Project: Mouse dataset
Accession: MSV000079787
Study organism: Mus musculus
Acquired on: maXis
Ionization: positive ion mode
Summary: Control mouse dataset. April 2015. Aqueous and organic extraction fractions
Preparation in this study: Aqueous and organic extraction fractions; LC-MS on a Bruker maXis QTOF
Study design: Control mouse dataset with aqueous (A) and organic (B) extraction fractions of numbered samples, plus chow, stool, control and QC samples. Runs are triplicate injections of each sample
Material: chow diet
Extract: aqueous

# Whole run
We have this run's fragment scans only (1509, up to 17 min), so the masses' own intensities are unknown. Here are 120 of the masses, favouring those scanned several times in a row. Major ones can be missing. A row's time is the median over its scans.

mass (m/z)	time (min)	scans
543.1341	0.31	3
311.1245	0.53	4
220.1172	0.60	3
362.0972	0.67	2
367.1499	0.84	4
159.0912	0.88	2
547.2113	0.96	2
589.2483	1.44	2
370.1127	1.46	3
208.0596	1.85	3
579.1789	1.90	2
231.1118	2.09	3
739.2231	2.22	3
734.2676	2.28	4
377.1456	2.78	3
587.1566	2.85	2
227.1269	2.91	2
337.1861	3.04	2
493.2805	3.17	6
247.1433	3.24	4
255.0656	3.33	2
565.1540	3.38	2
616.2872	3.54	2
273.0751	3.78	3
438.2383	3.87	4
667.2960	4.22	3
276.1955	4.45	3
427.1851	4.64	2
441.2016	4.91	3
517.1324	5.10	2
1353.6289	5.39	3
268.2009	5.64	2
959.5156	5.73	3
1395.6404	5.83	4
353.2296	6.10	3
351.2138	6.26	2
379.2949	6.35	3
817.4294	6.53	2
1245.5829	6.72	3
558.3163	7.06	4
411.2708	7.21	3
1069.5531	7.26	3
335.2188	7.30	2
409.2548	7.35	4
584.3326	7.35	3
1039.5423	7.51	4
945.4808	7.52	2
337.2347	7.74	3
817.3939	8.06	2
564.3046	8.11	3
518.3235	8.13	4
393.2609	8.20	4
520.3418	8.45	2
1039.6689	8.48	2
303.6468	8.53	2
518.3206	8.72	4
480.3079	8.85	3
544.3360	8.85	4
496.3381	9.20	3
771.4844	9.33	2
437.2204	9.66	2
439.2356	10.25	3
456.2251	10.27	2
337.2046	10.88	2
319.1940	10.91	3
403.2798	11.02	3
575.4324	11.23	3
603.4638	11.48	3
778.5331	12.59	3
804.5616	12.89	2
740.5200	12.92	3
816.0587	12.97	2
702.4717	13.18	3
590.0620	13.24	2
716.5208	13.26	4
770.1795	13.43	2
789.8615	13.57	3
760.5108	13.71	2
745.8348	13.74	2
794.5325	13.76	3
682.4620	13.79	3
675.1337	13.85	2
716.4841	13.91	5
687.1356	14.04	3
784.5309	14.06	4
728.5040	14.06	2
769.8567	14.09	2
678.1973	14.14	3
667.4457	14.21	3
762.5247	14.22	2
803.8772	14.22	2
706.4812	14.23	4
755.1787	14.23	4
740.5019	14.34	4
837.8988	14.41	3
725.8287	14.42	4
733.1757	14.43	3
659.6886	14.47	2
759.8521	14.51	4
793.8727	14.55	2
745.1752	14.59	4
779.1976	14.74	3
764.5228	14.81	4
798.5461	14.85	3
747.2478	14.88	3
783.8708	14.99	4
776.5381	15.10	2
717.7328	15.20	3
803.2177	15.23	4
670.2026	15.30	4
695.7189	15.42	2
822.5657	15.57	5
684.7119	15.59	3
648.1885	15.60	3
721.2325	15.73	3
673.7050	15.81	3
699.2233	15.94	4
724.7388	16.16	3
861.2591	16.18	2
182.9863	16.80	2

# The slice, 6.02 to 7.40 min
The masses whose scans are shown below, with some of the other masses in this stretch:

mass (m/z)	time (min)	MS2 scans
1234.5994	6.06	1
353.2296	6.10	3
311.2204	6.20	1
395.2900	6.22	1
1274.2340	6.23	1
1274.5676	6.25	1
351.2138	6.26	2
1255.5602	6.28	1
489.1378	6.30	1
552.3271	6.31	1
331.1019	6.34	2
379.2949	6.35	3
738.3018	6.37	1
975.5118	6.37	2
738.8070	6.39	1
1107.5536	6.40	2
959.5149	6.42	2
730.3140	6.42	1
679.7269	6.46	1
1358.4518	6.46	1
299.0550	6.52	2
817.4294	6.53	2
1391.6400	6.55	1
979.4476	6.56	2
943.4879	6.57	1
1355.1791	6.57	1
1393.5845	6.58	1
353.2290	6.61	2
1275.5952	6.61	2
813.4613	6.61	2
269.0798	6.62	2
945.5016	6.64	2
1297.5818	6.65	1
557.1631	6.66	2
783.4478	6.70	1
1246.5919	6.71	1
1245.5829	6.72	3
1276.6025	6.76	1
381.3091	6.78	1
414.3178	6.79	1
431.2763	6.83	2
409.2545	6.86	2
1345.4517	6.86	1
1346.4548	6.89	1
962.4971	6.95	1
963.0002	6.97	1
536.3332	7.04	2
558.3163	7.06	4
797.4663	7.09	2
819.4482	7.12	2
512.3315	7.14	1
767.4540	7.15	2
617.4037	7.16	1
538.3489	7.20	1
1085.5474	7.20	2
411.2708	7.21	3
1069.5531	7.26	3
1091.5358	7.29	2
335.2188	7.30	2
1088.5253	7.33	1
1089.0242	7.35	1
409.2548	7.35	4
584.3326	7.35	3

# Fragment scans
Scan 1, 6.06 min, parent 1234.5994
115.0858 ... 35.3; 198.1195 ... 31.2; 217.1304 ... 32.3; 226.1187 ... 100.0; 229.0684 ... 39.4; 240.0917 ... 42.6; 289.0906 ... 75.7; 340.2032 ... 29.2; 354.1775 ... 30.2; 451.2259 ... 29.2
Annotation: Likely formula C59H92O27 ([M+H]+, ion C59H93O27+). What was isolated is the M+1 isotope of that ion.

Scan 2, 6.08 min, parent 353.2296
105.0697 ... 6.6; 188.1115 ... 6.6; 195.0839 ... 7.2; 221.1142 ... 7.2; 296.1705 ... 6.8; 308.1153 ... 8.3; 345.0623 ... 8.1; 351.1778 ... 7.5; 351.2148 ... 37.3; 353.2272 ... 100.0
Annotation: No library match. No formula scored well. Small ions: 105.0697 C8H9+.

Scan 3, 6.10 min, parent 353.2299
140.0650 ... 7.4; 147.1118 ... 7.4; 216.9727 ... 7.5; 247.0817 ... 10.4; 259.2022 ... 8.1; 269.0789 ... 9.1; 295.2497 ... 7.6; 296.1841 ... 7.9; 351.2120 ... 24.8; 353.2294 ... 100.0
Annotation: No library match. No formula scored well. Small ions: 147.1118 C6H15N2O2+.

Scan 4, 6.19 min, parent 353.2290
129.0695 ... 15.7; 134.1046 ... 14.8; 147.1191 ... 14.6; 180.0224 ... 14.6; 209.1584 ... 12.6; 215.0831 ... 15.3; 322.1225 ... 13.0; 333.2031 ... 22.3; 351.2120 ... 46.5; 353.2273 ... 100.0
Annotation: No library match. No formula scored well. Small ions: 129.0695 C10H9+.

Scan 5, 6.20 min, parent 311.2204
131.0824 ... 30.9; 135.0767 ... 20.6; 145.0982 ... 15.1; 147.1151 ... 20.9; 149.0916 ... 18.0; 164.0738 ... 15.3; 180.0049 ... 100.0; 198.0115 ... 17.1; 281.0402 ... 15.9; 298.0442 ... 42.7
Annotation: Best ion formula, uncertain: C18H31O4+. This spectrum alone may not be enough to confirm it. Some main peaks are unassigned, so the spectrum may be mixed.

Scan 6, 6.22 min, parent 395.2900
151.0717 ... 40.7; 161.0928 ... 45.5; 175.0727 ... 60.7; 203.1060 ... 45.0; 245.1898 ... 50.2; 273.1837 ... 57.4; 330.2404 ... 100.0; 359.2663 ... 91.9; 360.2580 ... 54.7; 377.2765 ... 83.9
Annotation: Best ion formula, uncertain: C22H39N2O4+.
Annotated peaks: 377.2765 = C22H37N2O3+ (H2O lost) | 359.2663 = C22H35N2O2+ (2 H2O lost) | 330.2404 = C21H32NO2+ | 245.1898 = C17H25O+ | 203.1060 = C13H15O2+ | 151.0717 = C4H11N2O4+

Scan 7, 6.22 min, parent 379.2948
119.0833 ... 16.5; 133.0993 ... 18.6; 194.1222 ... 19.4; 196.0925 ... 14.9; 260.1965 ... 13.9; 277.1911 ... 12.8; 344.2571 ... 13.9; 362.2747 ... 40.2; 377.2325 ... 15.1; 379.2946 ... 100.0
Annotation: Best ion formula, uncertain: C22H39N2O3+. A better scan would help confirm this. Some main peaks are unassigned, so the spectrum may be mixed.

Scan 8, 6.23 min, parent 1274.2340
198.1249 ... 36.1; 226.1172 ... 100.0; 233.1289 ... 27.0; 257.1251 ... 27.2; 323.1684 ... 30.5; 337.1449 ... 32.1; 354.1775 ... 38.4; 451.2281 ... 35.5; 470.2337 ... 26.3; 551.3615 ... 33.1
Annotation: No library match. No formula scored well.

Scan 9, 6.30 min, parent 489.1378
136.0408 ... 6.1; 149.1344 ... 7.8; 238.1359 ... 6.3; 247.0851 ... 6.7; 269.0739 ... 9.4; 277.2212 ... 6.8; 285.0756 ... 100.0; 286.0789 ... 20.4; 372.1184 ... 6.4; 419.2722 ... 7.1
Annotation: Best ion formula, uncertain: C24H25O11+. A better scan would help confirm this.
Annotated peaks: 285.0756 = C16H13O5+

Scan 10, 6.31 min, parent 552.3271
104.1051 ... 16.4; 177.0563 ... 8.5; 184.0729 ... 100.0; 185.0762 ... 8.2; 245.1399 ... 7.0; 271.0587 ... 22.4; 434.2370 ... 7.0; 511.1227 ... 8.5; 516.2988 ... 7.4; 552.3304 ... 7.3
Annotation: Best ion formula, uncertain: C26H51NO9P+.
Annotated peaks: 552.3304 = precursor | 184.0729 = C5H15NO4P+

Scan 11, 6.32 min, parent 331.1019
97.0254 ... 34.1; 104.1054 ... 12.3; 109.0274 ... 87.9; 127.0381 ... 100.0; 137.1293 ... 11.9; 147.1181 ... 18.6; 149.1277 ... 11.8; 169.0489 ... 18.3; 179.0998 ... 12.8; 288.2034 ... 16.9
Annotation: Best ion formula, uncertain: C14H19O9+.

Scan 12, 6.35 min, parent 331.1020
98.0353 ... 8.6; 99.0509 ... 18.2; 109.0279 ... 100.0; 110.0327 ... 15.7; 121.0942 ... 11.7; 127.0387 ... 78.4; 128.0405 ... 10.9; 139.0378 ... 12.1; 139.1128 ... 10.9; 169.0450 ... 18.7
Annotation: Best ion formula, uncertain: C14H19O9+.
Annotated peaks: 139.0378 = C7H7O3+ | 127.0387 = C6H7O3+ | 109.0279 = C6H5O2+

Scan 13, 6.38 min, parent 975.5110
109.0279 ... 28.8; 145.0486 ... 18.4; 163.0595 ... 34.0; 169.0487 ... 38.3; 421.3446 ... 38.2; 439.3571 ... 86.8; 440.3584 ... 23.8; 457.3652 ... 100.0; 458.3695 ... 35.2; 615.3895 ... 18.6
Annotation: Likely formula C48H78O20 ([M+H]+, ion C48H79O20+).
Annotated peaks: 457.3652 = C30H49O3+ | 439.3571 = C30H47O2+ | 421.3446 = C30H45O+ | 169.0487 = C8H9O4+ | 163.0595 = C6H11O5+ | 145.0486 = C6H9O4+ | 109.0279 = C6H5O2+

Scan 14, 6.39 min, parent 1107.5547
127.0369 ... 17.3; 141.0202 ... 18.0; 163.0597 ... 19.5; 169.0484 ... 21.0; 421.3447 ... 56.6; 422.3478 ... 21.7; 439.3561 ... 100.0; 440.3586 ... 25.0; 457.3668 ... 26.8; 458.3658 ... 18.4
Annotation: Tentatively Soyasaponin A2, CC1(C)CC2C3=CCC4C5(C)CCC(OC6OC(C(=O)O)C(O)C(O)C6OC6OC(CO)C(O)C(O)C6O)C(C)(CO)C5CCC4(C)C3(C)CCC2(C)C(OC2OCC(O)C(OC3OC(CO)C(O)C(O)C3O)C2O)C1O or a related isomer (C53H86O24, [M+H]+). A better scan would help confirm this.
Annotated peaks: 457.3668 = C30H49O3+ | 439.3561 = C30H47O2+ | 421.3447 = C30H45O+ | 169.0484 = C8H9O4+ | 163.0597 = C6H11O5+

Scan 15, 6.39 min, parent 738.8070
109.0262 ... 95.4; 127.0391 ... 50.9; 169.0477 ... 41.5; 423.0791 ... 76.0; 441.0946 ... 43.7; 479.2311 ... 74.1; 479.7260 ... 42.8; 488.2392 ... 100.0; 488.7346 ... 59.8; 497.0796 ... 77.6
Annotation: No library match. No formula scored well. Small ions: 127.0391 C6H7O3+.

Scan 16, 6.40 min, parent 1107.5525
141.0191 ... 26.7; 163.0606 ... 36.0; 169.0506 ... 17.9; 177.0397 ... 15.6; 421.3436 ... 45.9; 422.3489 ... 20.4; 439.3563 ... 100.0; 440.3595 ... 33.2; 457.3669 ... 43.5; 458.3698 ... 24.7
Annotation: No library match. No formula scored well.

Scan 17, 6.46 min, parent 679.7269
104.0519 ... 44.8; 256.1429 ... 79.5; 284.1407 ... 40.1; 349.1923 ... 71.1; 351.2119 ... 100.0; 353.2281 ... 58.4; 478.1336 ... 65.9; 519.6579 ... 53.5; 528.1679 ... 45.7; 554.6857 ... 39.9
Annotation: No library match. No formula scored well.

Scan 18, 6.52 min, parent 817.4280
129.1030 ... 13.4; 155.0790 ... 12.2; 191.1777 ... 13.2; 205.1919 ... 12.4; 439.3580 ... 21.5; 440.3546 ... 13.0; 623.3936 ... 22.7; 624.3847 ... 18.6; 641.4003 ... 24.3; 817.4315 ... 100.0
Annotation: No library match. No formula scored well.

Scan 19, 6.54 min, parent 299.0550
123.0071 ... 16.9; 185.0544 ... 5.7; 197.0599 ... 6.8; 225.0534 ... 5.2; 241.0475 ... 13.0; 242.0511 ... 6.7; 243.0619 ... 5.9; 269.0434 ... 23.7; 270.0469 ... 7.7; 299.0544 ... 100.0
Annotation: [M+H]+ of C16H10O6; best candidate, uncertain: Irilone, O=c1c(-c2ccc(O)cc2)coc2cc3c(c(O)c12)OCO3. Likely class: Isoflavonoids.
Annotated peaks: 299.0544 = precursor | 269.0434 = C15H9O5+ (CH2O lost) | 241.0475 = C14H9O4+ (C2H2O2 lost) | 225.0534 = C14H9O3+ (C2H2O3 lost) | 197.0599 = C13H9O2+
Ranked candidates for C16H10O6 [M+H]+: 0.62 Irilone, O=c1c(-c2ccc(O)cc2)coc2cc3c(c(O)c12)OCO3 | 0.03 8,9-dihydroxy-7-phenyl-[1,3]dioxolo[4,5-g]chromen-6-one, O=c1oc2cc3c(c(O)c2c(O)c1-c1ccccc1)OCO3 | 0.35 none of these

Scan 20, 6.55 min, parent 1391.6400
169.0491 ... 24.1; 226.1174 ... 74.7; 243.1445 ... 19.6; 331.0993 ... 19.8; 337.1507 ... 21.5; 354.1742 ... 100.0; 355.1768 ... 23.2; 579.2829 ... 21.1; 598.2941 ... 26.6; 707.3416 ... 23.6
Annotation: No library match. No formula scored well.

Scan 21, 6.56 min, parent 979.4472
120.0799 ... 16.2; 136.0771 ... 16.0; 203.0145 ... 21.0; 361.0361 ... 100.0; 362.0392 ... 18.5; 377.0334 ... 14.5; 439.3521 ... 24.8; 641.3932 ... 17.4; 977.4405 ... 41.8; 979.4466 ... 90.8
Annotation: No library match. No formula scored well. Small ions: 120.0799 C8H10N+. Commonly read as 120.0799 (phenylalanine immonium), though other structures fit.

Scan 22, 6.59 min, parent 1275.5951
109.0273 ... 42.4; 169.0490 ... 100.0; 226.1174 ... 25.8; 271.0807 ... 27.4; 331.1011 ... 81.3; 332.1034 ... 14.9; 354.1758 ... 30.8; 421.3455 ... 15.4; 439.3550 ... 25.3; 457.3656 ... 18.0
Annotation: [M+H]+ of C61H94O28; probably Soyasaponin Af, CC(=O)OCC1OC(OC2C(O)COC(OC3C(O)C(C)(C)CC4C5=CCC6C7(C)CCC(OC8OC(C(=O)O)C(O)C(O)C8OC8OC(CO)C(O)C(O)C8O)C(C)(CO)C7CCC6(C)C5(C)CCC43C)C2O)C(OC(C)=O)C(OC(C)=O)C1OC(C)=O or a near isomer.
Annotated peaks: 457.3656 = C30H49O3+ | 439.3550 = C30H47O2+ | 421.3455 = C30H45O+ | 331.1011 = C14H19O9+ | 271.0807 = C12H15O7+ | 169.0490 = C8H9O4+ | 109.0273 = C6H5O2+
Ranked candidates for C61H94O28 [M+H]+: 0.45 Soyasaponin Af, CC(=O)OCC1OC(OC2C(O)COC(OC3C(O)C(C)(C)CC4C5=CCC6C7(C)CCC(OC8OC(C(=O)O)C(O)C(O)C8OC8OC(CO)C(O)C(O)C8O)C(C)(CO)C7CCC6(C)C5(C)CCC43C)C2O)C(OC(C)=O)C(OC(C)=O)C1OC(C)=O | 0.55 none of these

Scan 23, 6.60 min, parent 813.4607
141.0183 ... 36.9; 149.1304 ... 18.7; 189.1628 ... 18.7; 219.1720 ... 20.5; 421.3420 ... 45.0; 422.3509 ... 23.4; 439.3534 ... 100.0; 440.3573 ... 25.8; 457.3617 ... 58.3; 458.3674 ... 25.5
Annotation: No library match. No formula scored well.

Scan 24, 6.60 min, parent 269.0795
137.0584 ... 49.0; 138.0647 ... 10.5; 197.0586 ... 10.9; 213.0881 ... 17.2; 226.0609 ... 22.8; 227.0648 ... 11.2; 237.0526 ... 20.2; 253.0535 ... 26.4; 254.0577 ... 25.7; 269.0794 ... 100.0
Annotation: Tentatively Formononetin, COc1ccc(-c2coc3cc(O)ccc3c2=O)cc1 or a related isomer (C16H12O4, [M+H]+).

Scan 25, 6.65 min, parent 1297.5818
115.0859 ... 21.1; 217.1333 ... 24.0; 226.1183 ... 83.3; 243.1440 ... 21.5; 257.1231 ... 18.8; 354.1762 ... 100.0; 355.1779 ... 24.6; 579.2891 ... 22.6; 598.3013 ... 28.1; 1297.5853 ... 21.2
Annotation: Comes out with scan 22, and the two masses fit one molecule, C61H94O28, as [M+H]+ there and [M+Na]+ here. That would make the ion C61H94NaO28+.

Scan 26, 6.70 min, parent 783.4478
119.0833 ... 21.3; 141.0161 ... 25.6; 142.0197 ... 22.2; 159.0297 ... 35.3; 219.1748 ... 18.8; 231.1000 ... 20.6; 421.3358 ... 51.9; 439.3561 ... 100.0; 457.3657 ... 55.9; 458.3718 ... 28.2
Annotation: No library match. No formula scored well.

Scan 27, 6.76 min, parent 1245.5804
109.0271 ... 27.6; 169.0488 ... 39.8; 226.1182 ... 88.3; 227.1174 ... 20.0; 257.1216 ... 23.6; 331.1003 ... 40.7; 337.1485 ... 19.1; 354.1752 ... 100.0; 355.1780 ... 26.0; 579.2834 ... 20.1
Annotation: Likely formula C60H92O27 ([M+H]+, ion C60H93O27+).
Annotated peaks: 337.1485 = C14H25O9+ | 331.1003 = C14H19O9+ | 257.1216 = C9H21O8+ | 226.1182 = C12H18O4+• | 169.0488 = C8H9O4+ | 109.0271 = C6H5O2+
Ranked candidates for C60H92O27 [M+H]+: 0.13 Soyasaponin Ah, CC(=O)OCC1OC(OC2C(O)COC(OC3C(O)C(C)(C)CC4C5=CCC6C7(C)CCC(OC8OC(C(=O)O)C(O)C(O)C8OC8OCC(O)C(O)C8O)C(C)(CO)C7CCC6(C)C5(C)CCC43C)C2O)C(OC(C)=O)C(OC(C)=O)C1OC(C)=O | 0.87 none of these

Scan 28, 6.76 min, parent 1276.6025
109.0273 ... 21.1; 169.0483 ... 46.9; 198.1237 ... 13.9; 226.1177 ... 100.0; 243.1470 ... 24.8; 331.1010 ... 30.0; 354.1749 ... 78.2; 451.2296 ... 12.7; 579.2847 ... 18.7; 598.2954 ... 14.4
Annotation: Best ion formula, uncertain: C61H95O28+. What was isolated is the M+1 isotope of that ion.

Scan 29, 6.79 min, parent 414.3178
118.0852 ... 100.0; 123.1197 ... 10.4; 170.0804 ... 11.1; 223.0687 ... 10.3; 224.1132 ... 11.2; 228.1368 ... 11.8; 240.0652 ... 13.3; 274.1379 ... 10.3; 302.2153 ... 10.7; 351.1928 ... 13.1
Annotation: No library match. No formula scored well. Small ions: 118.0852 C5H12NO2+.

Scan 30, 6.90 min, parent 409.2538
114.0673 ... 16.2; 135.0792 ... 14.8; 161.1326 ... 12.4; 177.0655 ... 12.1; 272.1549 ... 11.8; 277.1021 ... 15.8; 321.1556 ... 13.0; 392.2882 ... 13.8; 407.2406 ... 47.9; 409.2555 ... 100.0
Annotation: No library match. No formula scored well. Small ions: 161.1326 C12H17+.

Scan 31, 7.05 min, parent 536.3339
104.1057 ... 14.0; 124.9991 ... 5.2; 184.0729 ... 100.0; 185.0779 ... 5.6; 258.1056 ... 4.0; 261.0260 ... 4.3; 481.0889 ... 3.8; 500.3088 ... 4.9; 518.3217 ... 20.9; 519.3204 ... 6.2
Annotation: Probably PC 18:1, C26H50NO8P, as [M+H]+.
Annotated peaks: 518.3217 = C26H49NO7P+ (H2O lost) | 500.3088 = C26H47NO6P+ (2 H2O lost) | 184.0729 = C5H15NO4P+ | 124.9991 = C2H6O4P+ | 104.1057 = C5H14NO+

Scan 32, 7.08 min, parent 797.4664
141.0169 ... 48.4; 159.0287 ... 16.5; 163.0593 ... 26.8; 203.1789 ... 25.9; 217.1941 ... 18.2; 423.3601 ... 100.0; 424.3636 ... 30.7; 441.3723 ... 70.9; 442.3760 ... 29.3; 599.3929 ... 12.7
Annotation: Tentatively Soyasaponin III, CC1(C)CC(O)C2(C)CCC3(C)C(=CCC4C5(C)CCC(OC6OC(C(=O)O)C(O)C(O)C6OC6OC(CO)C(O)C(O)C6O)C(C)(CO)C5CCC43C)C2C1 or a related isomer (C42H68O14, [M+H]+). Likely class: Prenol lipids.
Annotated peaks: 599.3929 = C36H55O7+ | 441.3723 = C30H49O2+ | 423.3601 = C30H47O+ | 217.1941 = C16H25+ | 203.1789 = C15H23+ | 163.0593 = C6H11O5+ | 159.0287 = C6H7O5+ | 141.0169 = C6H5O4+

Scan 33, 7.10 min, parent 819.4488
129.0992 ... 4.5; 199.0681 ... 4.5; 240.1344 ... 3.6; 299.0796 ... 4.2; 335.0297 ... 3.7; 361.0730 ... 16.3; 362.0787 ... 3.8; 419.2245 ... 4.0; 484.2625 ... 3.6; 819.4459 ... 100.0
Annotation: Elutes with scan 32, and together they fit one molecule, C42H68O14, as [M+H]+ there and [M+Na]+ here. So this ion is probably C42H68NaO14+.

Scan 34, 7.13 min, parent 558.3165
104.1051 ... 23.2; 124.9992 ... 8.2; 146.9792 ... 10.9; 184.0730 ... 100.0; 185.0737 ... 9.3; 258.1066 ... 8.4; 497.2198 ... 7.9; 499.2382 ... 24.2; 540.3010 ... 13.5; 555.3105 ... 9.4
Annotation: Appears at about the same time as scan 31, and together they fit one molecule, C26H50NO8P, as [M+H]+ there and [M+Na]+ here. That would make the ion C26H50NNaO8P+.
Annotated peaks: 540.3010 = C26H48NNaO7P+ (H2O lost) | 499.2382 = C23H41NaO8P+ (C3H9N lost)

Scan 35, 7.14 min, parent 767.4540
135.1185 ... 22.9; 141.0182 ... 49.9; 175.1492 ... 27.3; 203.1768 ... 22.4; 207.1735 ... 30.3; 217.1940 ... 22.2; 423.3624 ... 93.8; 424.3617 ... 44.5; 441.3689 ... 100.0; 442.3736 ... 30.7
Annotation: [M+H]+ of C41H66O13; probably Soyasaponin IV, CC1(C)CC(O)C2(C)CCC3(C)C(=CCC4C5(C)CCC(OC6OC(C(=O)O)C(O)C(O)C6OC6OCC(O)C(O)C6O)C(C)(CO)C5CCC43C)C2C1 or a near isomer.
Annotated peaks: 441.3689 = C30H49O2+ | 423.3624 = C30H47O+ | 217.1940 = C16H25+ | 207.1735 = C14H23O+ | 141.0182 = C6H5O4+
Ranked candidates for C41H66O13 [M+H]+: 0.30 Soyasaponin IV, CC1(C)CC(O)C2(C)CCC3(C)C(=CCC4C5(C)CCC(OC6OC(C(=O)O)C(O)C(O)C6OC6OCC(O)C(O)C6O)C(C)(CO)C5CCC43C)C2C1 | 0.05 CC1(C)CC(O)C2(C)CCC3(C)C(=CCC4C5(C)CCC(OC6OC(C(=O)O)C(O)C(O)C6OC6OC(CO)C(O)C6O)C(C)(CO)C5CCC43C)C2C1 | 0.65 none of these

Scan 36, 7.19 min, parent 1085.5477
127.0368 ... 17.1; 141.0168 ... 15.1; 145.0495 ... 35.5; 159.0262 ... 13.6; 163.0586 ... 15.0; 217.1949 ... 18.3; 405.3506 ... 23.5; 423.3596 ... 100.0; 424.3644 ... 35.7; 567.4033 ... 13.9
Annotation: Tentatively CC1=C(O)C(=O)CC(OC2CC(C)(C)CC3C4=CCC5C6(C)CCC(OC7OC(C(=O)O)C(O)C(O)C7OC7OC(CO)C(O)C(O)C7OC7OC(CO)C(O)C(O)C7O)C(C)(CO)C6CCC5(C)C4(C)CCC23C)O1 or a related isomer (C54H84O22, [M+H]+). Likely class: Prenol lipids.
Annotated peaks: 423.3596 = C30H47O+ | 405.3506 = C30H45+ | 217.1949 = C16H25+ | 163.0586 = C6H11O5+ | 145.0495 = C6H9O4+ | 141.0168 = C6H5O4+

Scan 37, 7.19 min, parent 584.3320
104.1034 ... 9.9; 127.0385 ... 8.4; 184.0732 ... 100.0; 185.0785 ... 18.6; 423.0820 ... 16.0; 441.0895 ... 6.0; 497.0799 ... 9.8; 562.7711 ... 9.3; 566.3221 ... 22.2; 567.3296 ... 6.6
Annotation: A weak lead: PC 22:5, C30H50NO8P, [M+H]+.
Annotated peaks: 566.3221 = C30H49NO7P+ (H2O lost) | 184.0732 = C5H15NO4P+ | 127.0385 = C6H7O3+

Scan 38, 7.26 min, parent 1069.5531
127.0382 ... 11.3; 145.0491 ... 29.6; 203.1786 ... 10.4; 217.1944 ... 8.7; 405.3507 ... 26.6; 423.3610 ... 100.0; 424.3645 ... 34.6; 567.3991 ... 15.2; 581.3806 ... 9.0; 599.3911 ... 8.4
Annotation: [M+H]+ of C54H84O21; probably Soyasaponin bg, CC1=C(O)C(=O)CC(OC2CC(C)(C)CC3C4=CCC5C6(C)CCC(OC7OC(C(=O)O)C(O)C(O)C7OC7OC(CO)C(O)C(O)C7OC7OC(C)C(O)C(O)C7O)C(C)(CO)C6CCC5(C)C4(C)CCC23C)O1 or a near isomer.
Annotated peaks: 599.3911 = C36H55O7+ | 423.3610 = C30H47O+ | 405.3507 = C30H45+ | 217.1944 = C16H25+ | 203.1786 = C15H23+ | 145.0491 = C6H9O4+ | 127.0382 = C6H7O3+

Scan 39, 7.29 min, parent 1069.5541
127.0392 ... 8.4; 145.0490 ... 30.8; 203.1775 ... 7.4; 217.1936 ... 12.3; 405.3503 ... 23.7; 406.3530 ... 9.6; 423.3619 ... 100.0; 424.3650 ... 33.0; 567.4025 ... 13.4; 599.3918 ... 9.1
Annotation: [M+H]+ of C54H84O21; probably Soyasaponin bg, CC1=C(O)C(=O)CC(OC2CC(C)(C)CC3C4=CCC5C6(C)CCC(OC7OC(C(=O)O)C(O)C(O)C7OC7OC(CO)C(O)C(O)C7OC7OC(C)C(O)C(O)C7O)C(C)(CO)C6CCC5(C)C4(C)CCC23C)O1 or a near isomer.
Annotated peaks: 599.3918 = C36H55O7+ | 423.3619 = C30H47O+ | 405.3503 = C30H45+ | 217.1936 = C16H25+ | 203.1775 = C15H23+ | 145.0490 = C6H9O4+ | 127.0392 = C6H7O3+

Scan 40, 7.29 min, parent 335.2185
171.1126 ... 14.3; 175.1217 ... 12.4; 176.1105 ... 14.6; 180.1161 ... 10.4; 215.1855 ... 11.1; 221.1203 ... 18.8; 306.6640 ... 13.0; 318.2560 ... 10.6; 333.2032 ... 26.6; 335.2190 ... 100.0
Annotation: Best ion formula, uncertain: C18H32NaO4+. This spectrum alone may not be enough to confirm it.

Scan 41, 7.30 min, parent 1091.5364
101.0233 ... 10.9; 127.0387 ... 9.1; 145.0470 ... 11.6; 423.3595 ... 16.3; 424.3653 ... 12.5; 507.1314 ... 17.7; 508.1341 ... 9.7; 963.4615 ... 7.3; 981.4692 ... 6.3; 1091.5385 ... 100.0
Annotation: Comes out with scan 38, and the two masses fit one molecule, C54H84O21, as [M+H]+ there and [M+Na]+ here. Tentatively Soyasaponin bg, CC1=C(O)C(=O)CC(OC2CC(C)(C)CC3C4=CCC5C6(C)CCC(OC7OC(C(=O)O)C(O)C(O)C7OC7OC(CO)C(O)C(O)C7OC7OC(C)C(O)C(O)C7O)C(C)(CO)C6CCC5(C)C4(C)CCC23C)O1 or a related isomer (C54H84O21, [M+Na]+).
Annotated peaks: 1091.5385 = precursor | 963.4615 = C49H71O19+ | 424.3653 = C28H49NaO+• | 145.0470 = C4H10NaO4+ | 127.0387 = C6H7O3+ | 101.0233 = C4H5O3+
Ranked candidates for C54H84O21 [M+Na]+: 0.45 Soyasaponin bg, CC1=C(O)C(=O)CC(OC2CC(C)(C)CC3C4=CCC5C6(C)CCC(OC7OC(C(=O)O)C(O)C(O)C7OC7OC(CO)C(O)C(O)C7OC7OC(C)C(O)C(O)C7O)C(C)(CO)C6CCC5(C)C4(C)CCC23C)O1 | 0.04 CC(=O)OC1C(C)OC(OC(=O)C23CCC(C)(C)CC2C2=CCC4C5(C)CCC(O)C(C)(C=O)C5CCC4(C)C2(C)CC3)C(O)C1OC1OC(CO)C(O)C1OC1OC(C)C(OC2OCC(O)C(O)C2O)C(O)C1O | 0.51 none of these

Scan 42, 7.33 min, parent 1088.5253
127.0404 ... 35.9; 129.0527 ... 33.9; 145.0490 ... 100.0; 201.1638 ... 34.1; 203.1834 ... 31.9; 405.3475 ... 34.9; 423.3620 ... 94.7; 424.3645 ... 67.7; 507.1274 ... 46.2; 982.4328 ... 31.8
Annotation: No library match. No formula scored well.

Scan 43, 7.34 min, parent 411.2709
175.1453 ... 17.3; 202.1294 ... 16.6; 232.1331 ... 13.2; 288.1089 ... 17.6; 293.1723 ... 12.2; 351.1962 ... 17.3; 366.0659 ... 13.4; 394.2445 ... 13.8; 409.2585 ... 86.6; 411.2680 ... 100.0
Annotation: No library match. No formula scored well. Losses from the precursor: NH3 to 394.2445.

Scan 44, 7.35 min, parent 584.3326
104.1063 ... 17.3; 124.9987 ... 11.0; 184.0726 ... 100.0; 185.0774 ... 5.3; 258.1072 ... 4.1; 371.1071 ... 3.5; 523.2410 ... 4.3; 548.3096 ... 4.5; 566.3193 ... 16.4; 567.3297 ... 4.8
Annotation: Likely formula C30H50NO8P ([M+H]+, ion C30H51NO8P+). Likely class: Glycerophospholipids.
Annotated peaks: 566.3193 = C30H49NO7P+ (H2O lost) | 548.3096 = C30H47NO6P+ (2 H2O lost) | 184.0726 = C5H15NO4P+ | 124.9987 = C2H6O4P+ | 104.1063 = C5H14NO+

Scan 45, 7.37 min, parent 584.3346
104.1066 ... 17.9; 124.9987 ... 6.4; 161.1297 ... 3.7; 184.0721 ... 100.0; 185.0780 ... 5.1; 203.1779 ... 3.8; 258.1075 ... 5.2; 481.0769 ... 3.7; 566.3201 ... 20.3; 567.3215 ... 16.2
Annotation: Likely formula C30H50NO8P ([M+H]+, ion C30H51NO8P+). Likely class: Glycerophospholipids.
Annotated peaks: 566.3201 = C30H49NO7P+ (H2O lost) | 258.1075 = C8H21NO6P+ | 184.0721 = C5H15NO4P+ | 124.9987 = C2H6O4P+ | 104.1066 = C5H14NO+

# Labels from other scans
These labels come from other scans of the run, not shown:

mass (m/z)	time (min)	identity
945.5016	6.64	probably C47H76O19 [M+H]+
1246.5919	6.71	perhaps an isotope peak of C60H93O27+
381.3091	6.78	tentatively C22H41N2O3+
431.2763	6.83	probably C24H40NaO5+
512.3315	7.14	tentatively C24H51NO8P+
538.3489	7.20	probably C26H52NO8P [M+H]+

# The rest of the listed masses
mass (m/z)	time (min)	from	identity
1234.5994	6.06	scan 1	perhaps an isotope peak of C59H93O27+
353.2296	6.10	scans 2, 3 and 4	unassigned
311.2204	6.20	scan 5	tentatively C18H31O4+ (the spectrum may be mixed)
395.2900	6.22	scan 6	tentatively C22H39N2O4+
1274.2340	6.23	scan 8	unassigned
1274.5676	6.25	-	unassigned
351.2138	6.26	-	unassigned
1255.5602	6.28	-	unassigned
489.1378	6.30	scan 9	tentatively C24H25O11+
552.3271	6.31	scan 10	tentatively C26H51NO9P+
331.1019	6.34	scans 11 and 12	tentatively C14H19O9+
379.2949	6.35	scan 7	tentatively C22H39N2O3+ (the spectrum may be mixed)
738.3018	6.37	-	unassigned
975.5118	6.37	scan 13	probably C48H78O20 [M+H]+
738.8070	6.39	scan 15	unassigned
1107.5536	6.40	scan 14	tentatively Soyasaponin A2 or an isomer, C53H86O24 [M+H]+
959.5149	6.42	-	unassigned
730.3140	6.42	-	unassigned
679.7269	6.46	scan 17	unassigned
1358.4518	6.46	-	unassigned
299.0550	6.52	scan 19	tentatively Irilone, C16H10O6 [M+H]+
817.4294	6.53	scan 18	unassigned
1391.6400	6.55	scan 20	unassigned
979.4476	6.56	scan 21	unassigned
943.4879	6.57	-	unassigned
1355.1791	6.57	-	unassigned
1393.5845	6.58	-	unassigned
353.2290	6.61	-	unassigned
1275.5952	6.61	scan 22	likely Soyasaponin Af or an isomer, C61H94O28 [M+H]+
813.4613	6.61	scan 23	unassigned
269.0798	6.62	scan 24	tentatively Formononetin or an isomer, C16H12O4 [M+H]+
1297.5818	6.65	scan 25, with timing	probably [M+Na]+ of the molecule that gives 1275.5952 (likely Soyasaponin Af or an isomer)
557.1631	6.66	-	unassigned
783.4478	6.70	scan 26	unassigned
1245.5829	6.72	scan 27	probably C60H92O27 [M+H]+
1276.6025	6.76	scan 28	perhaps an isotope peak of C61H95O28+
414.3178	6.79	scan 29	unassigned
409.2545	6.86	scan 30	unassigned
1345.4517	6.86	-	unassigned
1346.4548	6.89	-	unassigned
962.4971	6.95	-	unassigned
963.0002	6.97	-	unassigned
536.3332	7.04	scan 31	likely PC 18:1, C26H50NO8P [M+H]+
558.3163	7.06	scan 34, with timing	probably [M+Na]+ of the molecule that gives 536.3332 (likely PC 18:1)
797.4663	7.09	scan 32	tentatively Soyasaponin III or an isomer, C42H68O14 [M+H]+
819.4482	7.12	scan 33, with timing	probably [M+Na]+ of the molecule that gives 797.4663 (tentatively Soyasaponin III or an isomer)
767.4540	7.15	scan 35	likely Soyasaponin IV or an isomer, C41H66O13 [M+H]+
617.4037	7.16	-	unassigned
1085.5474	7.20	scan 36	tentatively CC1=C(O)C(=O)CC(OC2CC(C)(C)CC3C4=CCC5C6(C)CCC(OC7OC(C(=O)O)C(O)C(O)C7OC7OC(CO)C(O)C(O)C7OC7OC(CO)C(O)C(O)C7O)C(C)(CO)C6CCC5(C)C4(C)CCC23C)O1 or an isomer, C54H84O22 [M+H]+
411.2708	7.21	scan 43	unassigned
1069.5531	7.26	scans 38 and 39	likely Soyasaponin bg or an isomer, C54H84O21 [M+H]+
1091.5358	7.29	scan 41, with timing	probably [M+Na]+ of the molecule that gives 1069.5531 (likely Soyasaponin bg or an isomer)
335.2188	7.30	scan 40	tentatively C18H32NaO4+
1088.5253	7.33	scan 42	unassigned
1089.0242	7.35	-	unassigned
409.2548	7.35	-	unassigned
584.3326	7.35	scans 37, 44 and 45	tentatively PC 22:5, C30H50NO8P [M+H]+

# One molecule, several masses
- At 6.61 min, 2 masses probably come from one molecule, likely Soyasaponin Af or an isomer (C61H94O28): 1275.5952 [M+H]+ and 1297.5818 [M+Na]+.
- At 7.04 min, 2 masses probably come from one molecule, likely PC 18:1 (C26H50NO8P): 536.3332 [M+H]+ and 558.3163 [M+Na]+.
- At 7.09 min, 2 masses probably come from one molecule, tentatively Soyasaponin III or an isomer (C42H68O14): 797.4663 [M+H]+ and 819.4482 [M+Na]+.
- At 7.26 min, 2 masses probably come from one molecule, likely Soyasaponin bg or an isomer (C54H84O21): 1069.5531 [M+H]+ and 1091.5358 [M+Na]+.